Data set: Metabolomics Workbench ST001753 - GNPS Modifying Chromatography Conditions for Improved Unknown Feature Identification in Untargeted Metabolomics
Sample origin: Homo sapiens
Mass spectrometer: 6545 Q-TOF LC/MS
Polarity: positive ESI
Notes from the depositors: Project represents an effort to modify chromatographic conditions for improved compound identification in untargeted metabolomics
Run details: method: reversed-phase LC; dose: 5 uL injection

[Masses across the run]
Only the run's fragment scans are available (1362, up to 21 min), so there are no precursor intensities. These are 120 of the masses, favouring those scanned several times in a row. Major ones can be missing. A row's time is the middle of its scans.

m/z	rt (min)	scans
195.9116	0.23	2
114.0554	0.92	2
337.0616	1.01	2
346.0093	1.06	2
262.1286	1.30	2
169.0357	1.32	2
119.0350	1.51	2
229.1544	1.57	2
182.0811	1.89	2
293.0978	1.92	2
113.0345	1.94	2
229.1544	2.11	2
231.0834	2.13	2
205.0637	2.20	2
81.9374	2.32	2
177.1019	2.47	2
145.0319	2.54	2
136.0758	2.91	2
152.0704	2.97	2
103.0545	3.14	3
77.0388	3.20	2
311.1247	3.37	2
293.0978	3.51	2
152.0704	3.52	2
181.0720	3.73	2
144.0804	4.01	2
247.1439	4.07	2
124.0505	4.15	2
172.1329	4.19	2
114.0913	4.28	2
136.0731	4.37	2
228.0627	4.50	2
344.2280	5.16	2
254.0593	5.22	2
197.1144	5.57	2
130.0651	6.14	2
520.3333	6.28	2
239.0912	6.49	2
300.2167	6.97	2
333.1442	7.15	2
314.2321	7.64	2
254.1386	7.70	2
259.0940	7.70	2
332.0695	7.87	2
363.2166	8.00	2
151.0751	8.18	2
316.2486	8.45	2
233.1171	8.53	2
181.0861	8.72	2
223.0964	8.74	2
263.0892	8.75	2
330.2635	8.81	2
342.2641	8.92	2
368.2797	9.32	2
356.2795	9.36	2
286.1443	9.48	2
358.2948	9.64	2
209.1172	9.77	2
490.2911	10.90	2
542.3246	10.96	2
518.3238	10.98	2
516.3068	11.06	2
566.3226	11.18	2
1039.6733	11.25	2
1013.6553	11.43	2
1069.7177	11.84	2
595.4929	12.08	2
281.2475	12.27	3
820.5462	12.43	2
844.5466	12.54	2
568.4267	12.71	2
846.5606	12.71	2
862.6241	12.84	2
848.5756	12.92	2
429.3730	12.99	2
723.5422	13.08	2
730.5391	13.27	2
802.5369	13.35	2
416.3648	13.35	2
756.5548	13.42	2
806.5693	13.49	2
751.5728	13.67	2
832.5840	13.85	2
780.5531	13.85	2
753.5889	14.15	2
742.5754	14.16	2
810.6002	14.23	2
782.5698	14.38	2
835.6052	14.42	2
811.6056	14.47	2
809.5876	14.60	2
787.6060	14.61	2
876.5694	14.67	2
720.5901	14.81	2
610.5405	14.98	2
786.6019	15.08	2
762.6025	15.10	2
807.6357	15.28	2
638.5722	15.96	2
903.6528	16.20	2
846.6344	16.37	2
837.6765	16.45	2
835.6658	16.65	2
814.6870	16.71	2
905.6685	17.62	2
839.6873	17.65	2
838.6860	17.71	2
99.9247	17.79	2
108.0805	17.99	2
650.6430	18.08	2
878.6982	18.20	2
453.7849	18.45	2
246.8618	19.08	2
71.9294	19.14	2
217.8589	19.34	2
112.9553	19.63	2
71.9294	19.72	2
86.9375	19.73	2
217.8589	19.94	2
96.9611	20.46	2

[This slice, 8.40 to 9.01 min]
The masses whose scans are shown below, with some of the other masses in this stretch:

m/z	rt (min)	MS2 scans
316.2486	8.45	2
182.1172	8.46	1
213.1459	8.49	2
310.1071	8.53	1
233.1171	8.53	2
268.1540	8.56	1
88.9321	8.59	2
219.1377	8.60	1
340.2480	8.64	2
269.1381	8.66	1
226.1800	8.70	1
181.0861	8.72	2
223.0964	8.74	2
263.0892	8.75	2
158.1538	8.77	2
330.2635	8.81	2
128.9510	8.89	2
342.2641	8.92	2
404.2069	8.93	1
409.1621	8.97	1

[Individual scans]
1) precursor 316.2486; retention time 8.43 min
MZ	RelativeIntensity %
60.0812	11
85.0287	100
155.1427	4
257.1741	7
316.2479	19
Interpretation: CAR 10:0, C17H33NO4, [M+H]+ (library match). Branching and the place of the chain on the backbone are not determined.
Assigned peaks:
  60.0812 = C3H10N+
  85.0287 = C4H5O2+
  155.1427 = C10H19O+ (loss of C7H15NO3)
  257.1741 = C14H25O4+ (loss of C3H9N)
  316.2479 = C17H34NO4+ (precursor)

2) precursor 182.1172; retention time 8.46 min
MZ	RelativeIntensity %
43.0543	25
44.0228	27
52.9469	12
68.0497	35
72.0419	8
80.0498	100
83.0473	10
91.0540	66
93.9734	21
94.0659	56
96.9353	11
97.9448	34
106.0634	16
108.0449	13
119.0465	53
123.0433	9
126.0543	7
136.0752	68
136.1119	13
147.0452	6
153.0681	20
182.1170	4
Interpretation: Ion C10H16NO2+, likely [M+H]+ of C10H15NO2; structure open.
Structure candidates for C10H15NO2 [M+H]+, most likely first:
  Etilefrine, CCNCC(O)c1cccc(O)c1 (0.34)
  Phlebopine A, CC(C)Cn1c(C=O)ccc1CO (0.07)
  none of these (0.59)
Assigned peaks:
  43.0543 = C3H7+ (loss of C7H9NO2)
  68.0497 = C4H6N+ (loss of C6H10O2)
  80.0498 = C5H6N+ (loss of C5H10O2)
  91.0540 = C7H7+ (loss of C3H9NO2)
  94.0659 = C6H8N+ (loss of C4H8O2)
  108.0449 = C6H6NO+ (loss of C4H10O)
  123.0433 = C7H7O2+ (loss of C3H9N)
  126.0543 = C6H8NO2+ (loss of C4H8)
  136.0752 = C8H10NO+ (loss of C2H6O)
  136.1119 = C9H14N+ (loss of CH2O2)
  182.1170 = C10H16NO2+ (precursor)

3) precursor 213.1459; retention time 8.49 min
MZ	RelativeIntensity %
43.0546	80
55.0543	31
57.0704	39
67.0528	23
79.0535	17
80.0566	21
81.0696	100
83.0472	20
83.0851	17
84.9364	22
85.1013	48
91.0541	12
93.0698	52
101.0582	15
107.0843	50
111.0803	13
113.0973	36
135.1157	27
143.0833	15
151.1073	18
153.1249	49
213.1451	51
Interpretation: Neutral losses: C2H4O2 to 153.1249. Low-mass fragments fit 151.1073 C5H15N2O3+, 85.1013 C6H13+, 79.0535 C6H7+, 57.0704 C4H9+, 43.0546 C3H7+. No formula scored well. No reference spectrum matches.

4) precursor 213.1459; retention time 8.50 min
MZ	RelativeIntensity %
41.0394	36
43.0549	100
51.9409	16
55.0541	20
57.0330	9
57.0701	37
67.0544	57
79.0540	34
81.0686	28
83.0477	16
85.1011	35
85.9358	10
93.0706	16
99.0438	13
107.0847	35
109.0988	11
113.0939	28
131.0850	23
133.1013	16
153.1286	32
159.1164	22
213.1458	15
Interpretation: Low-mass fragments fit 107.0847 C8H11+, 85.1011 C6H13+, 57.0701 C4H9+, 43.0549 C3H7+. No formula scored well. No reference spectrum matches.

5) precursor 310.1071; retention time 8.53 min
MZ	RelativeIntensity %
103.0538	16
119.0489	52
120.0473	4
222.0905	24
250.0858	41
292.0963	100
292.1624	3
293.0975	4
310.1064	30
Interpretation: [M+H]+ of C18H15NO4; a weak lead is O=C(O)CCc1nc(-c2ccc(O)cc2)c(-c2ccccc2)o1 or something close to it. Class: Azoles.
Structure candidates for C18H15NO4 [M+H]+, most likely first:
  O=C(O)CCc1nc(-c2ccc(O)cc2)c(-c2ccccc2)o1 (0.33)
  O=C(O)CCc1nc(-c2ccccc2)c(-c2ccc(O)cc2)o1 (0.11)
  none of these (0.56)
Assigned peaks:
  103.0538 = C8H7+
  119.0489 = C8H7O+ (loss of C10H9NO3)
  222.0905 = C15H12NO+ (loss of C3H4O3)
  250.0858 = C16H12NO2+ (loss of C2H4O2)
  292.0963 = C18H14NO3+ (loss of H2O)
  310.1064 = C18H16NO4+ (precursor)

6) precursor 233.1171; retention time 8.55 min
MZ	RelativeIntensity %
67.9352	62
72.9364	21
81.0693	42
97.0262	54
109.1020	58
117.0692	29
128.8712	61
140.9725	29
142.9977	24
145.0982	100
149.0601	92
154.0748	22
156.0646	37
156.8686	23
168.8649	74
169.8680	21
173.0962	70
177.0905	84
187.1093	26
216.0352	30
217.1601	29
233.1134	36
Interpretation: Best ion formula, uncertain: C14H17O3+. Much of the strong signal is not assigned to this ion.

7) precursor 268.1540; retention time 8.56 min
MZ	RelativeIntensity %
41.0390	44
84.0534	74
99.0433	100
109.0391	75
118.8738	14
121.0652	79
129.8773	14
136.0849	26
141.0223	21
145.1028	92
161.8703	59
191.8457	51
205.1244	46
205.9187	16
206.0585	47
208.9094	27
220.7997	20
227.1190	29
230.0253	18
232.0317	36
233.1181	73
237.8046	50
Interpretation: Best ion formula, uncertain: C14H22NO4+. Much of the strong signal is not assigned to this ion.

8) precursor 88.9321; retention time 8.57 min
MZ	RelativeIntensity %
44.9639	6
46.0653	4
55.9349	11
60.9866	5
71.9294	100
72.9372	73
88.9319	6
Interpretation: Likely inorganic or metal-containing ion.

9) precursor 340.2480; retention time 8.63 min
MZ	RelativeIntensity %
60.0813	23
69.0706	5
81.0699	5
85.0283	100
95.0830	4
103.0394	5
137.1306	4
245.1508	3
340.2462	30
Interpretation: Likely the lipid CAR 12:2 (C19H33NO4, [M+H]+).
Assigned peaks:
  60.0813 = C3H10N+
  69.0706 = C5H9+
  81.0699 = C6H9+
  85.0283 = C4H5O2+
  103.0394 = C4H7O3+
  340.2462 = C19H34NO4+ (precursor)

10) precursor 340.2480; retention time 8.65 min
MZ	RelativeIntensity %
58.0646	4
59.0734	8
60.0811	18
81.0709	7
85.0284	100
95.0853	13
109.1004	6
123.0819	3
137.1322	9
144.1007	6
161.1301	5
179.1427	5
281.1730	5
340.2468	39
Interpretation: CAR 12:2, C19H33NO4, [M+H]+; acylcarnitine by its class-specific fragments. Double-bond position and branching are not determined.
Assigned peaks:
  58.0646 = C3H8N+
  60.0811 = C3H10N+
  85.0284 = C4H5O2+
  95.0853 = C7H11+
  109.1004 = C8H13+
  137.1322 = C10H17+
  144.1007 = C7H14NO2+ (loss of C12H20O2)
  179.1427 = C12H19O+ (loss of C7H15NO3)
  281.1730 = C16H25O4+ (loss of C3H9N)
  340.2468 = C19H34NO4+ (precursor)

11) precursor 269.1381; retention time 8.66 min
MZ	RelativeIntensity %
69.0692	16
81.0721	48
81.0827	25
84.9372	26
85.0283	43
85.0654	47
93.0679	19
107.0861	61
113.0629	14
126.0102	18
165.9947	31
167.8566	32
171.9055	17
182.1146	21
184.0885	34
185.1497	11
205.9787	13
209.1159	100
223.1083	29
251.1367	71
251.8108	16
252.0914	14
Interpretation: Best ion formula, uncertain: C14H21O5+.

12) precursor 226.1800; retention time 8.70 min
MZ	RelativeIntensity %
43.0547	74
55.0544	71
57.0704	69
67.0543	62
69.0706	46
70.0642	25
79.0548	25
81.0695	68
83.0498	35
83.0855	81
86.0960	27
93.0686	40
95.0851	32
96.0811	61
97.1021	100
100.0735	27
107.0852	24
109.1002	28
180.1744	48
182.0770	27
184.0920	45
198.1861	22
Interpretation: Composition C13H24NO2+; not identified further.
Assigned peaks:
  43.0547 = C3H7+ (loss of C10H17NO2)
  55.0544 = C4H7+ (loss of C9H17NO2)
  57.0704 = C4H9+ (loss of C9H15NO2)
  67.0543 = C5H7+ (loss of C8H17NO2)
  69.0706 = C5H9+ (loss of C8H15NO2)
  70.0642 = C4H8N+ (loss of C9H16O2)
  79.0548 = C6H7+ (loss of C7H17NO2)
  81.0695 = C6H9+ (loss of C7H15NO2)
  83.0498 = C5H7O+ (loss of C8H17NO)
  83.0855 = C6H11+ (loss of C7H13NO2)
  86.0960 = C5H12N+ (loss of C8H12O2)
  95.0851 = C7H11+ (loss of C6H13NO2)
  96.0811 = C6H10N+ (loss of C7H14O2)
  107.0852 = C8H11+ (loss of C5H13NO2)
  109.1002 = C8H13+ (loss of C5H11NO2)
  180.1744 = C12H22N+ (loss of CH2O2)

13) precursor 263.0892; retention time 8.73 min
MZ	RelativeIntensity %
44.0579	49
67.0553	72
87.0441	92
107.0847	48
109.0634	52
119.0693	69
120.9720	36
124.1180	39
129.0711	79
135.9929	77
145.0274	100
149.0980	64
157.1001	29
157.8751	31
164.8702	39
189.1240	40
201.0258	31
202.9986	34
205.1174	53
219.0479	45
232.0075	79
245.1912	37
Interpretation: Best ion formula, uncertain: C12H16NaO5+. Much of the strong signal is not assigned to this ion.

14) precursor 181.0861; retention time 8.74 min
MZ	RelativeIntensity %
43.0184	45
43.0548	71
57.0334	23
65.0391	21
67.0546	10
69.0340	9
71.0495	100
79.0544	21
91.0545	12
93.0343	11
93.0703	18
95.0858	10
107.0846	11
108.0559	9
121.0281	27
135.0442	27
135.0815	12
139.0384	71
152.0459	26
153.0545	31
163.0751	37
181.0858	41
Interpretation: Composition C10H13O3+; not identified further. Possibly formed in the source.
Assigned peaks:
  43.0184 = C2H3O+ (loss of C8H10O2)
  43.0548 = C3H7+ (loss of C7H6O3)
  57.0334 = C3H5O+ (loss of C7H8O2)
  65.0391 = C5H5+ (loss of C5H8O3)
  67.0546 = C5H7+ (loss of C5H6O3)
  69.0340 = C4H5O+ (loss of C6H8O2)
  71.0495 = C4H7O+ (loss of C6H6O2)
  79.0544 = C6H7+ (loss of C4H6O3)
  91.0545 = C7H7+ (loss of C3H6O3)
  93.0343 = C6H5O+ (loss of C4H8O2)
  93.0703 = C7H9+ (loss of C3H4O3)
  95.0858 = C7H11+ (loss of C3H2O3)
  107.0846 = C8H11+ (loss of C2H2O3)
  121.0281 = C7H5O2+ (loss of C3H8O)
  135.0442 = C8H7O2+ (loss of C2H6O)
  139.0384 = C7H7O3+ (loss of C3H6)
  152.0459 = C8H8O3+•
  153.0545 = C8H9O3+ (loss of C2H4)
  163.0751 = C10H11O2+ (loss of H2O)
  181.0858 = C10H13O3+ (precursor)

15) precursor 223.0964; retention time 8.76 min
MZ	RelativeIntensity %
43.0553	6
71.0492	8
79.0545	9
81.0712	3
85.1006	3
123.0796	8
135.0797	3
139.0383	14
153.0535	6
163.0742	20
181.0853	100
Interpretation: Composition C12H15O4+; not identified further.
Assigned peaks:
  71.0492 = C4H7O+ (loss of C8H8O3)
  79.0545 = C6H7+ (loss of C6H8O4)
  123.0796 = C8H11O+ (loss of C4H4O3)
  139.0383 = C7H7O3+ (loss of C5H8O)
  153.0535 = C8H9O3+ (loss of C4H6O)
  163.0742 = C10H11O2+ (loss of C2H4O2)
  181.0853 = C10H13O3+ (loss of C2H2O)

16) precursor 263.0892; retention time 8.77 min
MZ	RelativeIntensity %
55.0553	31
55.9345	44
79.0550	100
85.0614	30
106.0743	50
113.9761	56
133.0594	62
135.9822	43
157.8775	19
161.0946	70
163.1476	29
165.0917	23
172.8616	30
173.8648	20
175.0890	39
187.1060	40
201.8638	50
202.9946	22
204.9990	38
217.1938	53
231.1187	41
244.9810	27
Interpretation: Best ion formula, uncertain: C12H16NaO5+. Much of the strong signal is not assigned to this ion.

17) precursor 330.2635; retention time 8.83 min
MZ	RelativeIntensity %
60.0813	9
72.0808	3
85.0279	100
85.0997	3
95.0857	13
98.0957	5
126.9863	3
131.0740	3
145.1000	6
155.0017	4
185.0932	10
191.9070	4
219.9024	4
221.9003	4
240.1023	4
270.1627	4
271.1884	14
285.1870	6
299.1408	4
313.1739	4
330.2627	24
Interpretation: [M+H]+ of CAR 11:0, C18H35NO4 (rule-based lipid annotation).
Assigned peaks:
  60.0813 = C3H10N+
  85.0279 = C4H5O2+
  95.0857 = C7H11+
  98.0957 = C6H12N+
  145.1000 = C11H13+
  330.2627 = C18H36NO4+ (precursor)

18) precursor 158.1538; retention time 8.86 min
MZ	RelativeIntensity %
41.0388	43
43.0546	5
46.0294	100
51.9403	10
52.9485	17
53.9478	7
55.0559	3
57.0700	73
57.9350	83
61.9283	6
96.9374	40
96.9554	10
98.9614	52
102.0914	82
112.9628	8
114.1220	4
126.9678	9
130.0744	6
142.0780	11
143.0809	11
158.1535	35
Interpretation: Ion C9H20NO+, likely [M+H]+ of C9H19NO; structure open.
Structure candidates for C9H19NO [M+H]+, most likely first:
  N,N-dibutylformamide, CCCCN(C=O)CCCC (0.11)
  N,N-bis(2-methylpropyl)formamide, CC(C)CN(C=O)CC(C)C (0.06)
  none of these (0.83)
Assigned peaks:
  41.0388 = C3H5+ (loss of C6H15NO)
  43.0546 = C3H7+ (loss of C6H13NO)
  46.0294 = CH4NO+ (loss of C8H16)
  57.0700 = C4H9+ (loss of C5H11NO)
  102.0914 = C5H12NO+ (loss of C4H8)
  158.1535 = C9H20NO+ (precursor)

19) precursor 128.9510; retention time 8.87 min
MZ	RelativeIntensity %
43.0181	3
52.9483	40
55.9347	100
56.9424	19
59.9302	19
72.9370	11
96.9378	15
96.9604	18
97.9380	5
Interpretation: Likely inorganic or metal-containing ion.

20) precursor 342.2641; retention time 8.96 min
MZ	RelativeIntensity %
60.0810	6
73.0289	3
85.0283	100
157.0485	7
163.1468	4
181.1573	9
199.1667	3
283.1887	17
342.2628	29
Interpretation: CAR 12:1, C19H35NO4, [M+H]+; acylcarnitine by its class-specific fragments. The chain is known only by its carbons and double bonds.
Assigned peaks:
  60.0810 = C3H10N+
  85.0283 = C4H5O2+
  157.0485 = C7H9O4+ (loss of C12H27N)
  283.1887 = C16H27O4+ (loss of C3H9N)
  342.2628 = C19H36NO4+ (precursor)

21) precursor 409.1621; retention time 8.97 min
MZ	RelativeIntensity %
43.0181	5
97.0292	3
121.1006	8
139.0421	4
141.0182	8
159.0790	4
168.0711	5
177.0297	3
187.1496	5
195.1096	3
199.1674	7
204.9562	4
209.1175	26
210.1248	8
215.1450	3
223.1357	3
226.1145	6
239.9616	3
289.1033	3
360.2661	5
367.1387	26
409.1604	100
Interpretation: Low-mass fragments fit 141.0182 C6H5O4+, 121.1006 C9H13+, 43.0181 C2H3O+. No formula scored well. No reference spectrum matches.

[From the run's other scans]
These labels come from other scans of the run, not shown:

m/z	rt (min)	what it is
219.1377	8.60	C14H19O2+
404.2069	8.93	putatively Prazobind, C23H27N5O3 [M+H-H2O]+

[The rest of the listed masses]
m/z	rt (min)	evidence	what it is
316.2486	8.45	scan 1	putatively CAR 10:0, C17H33NO4 [M+H]+
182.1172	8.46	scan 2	probably C10H15NO2 [M+H]+
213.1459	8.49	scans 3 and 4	unlabelled
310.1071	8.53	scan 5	tentatively O=C(O)CCc1nc(-c2ccc(O)cc2)c(-c2ccccc2)o1 or an isomer, C18H15NO4 [M+H]+
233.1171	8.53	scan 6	tentatively C14H17O3+ (the spectrum may be mixed)
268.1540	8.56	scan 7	tentatively C14H22NO4+ (the spectrum may be mixed)
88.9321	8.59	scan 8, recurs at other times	probably an inorganic or metal-containing ion (perhaps background, or a peak's tail)
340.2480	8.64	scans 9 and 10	likely CAR 12:2, C19H33NO4 [M+H]+
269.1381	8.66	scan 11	tentatively C14H21O5+
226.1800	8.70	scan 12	C13H24NO2+
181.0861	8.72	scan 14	C10H13O3+
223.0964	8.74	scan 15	C12H15O4+
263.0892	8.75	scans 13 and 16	tentatively C12H16NaO5+ (the spectrum may be mixed)
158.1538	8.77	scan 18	probably C9H19NO [M+H]+
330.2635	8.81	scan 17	CAR 11:0, C18H35NO4 [M+H]+
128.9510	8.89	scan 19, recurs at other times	probably an inorganic or metal-containing ion (perhaps background, or a peak's tail)
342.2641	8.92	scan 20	CAR 12:1, C19H35NO4 [M+H]+
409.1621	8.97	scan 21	unlabelled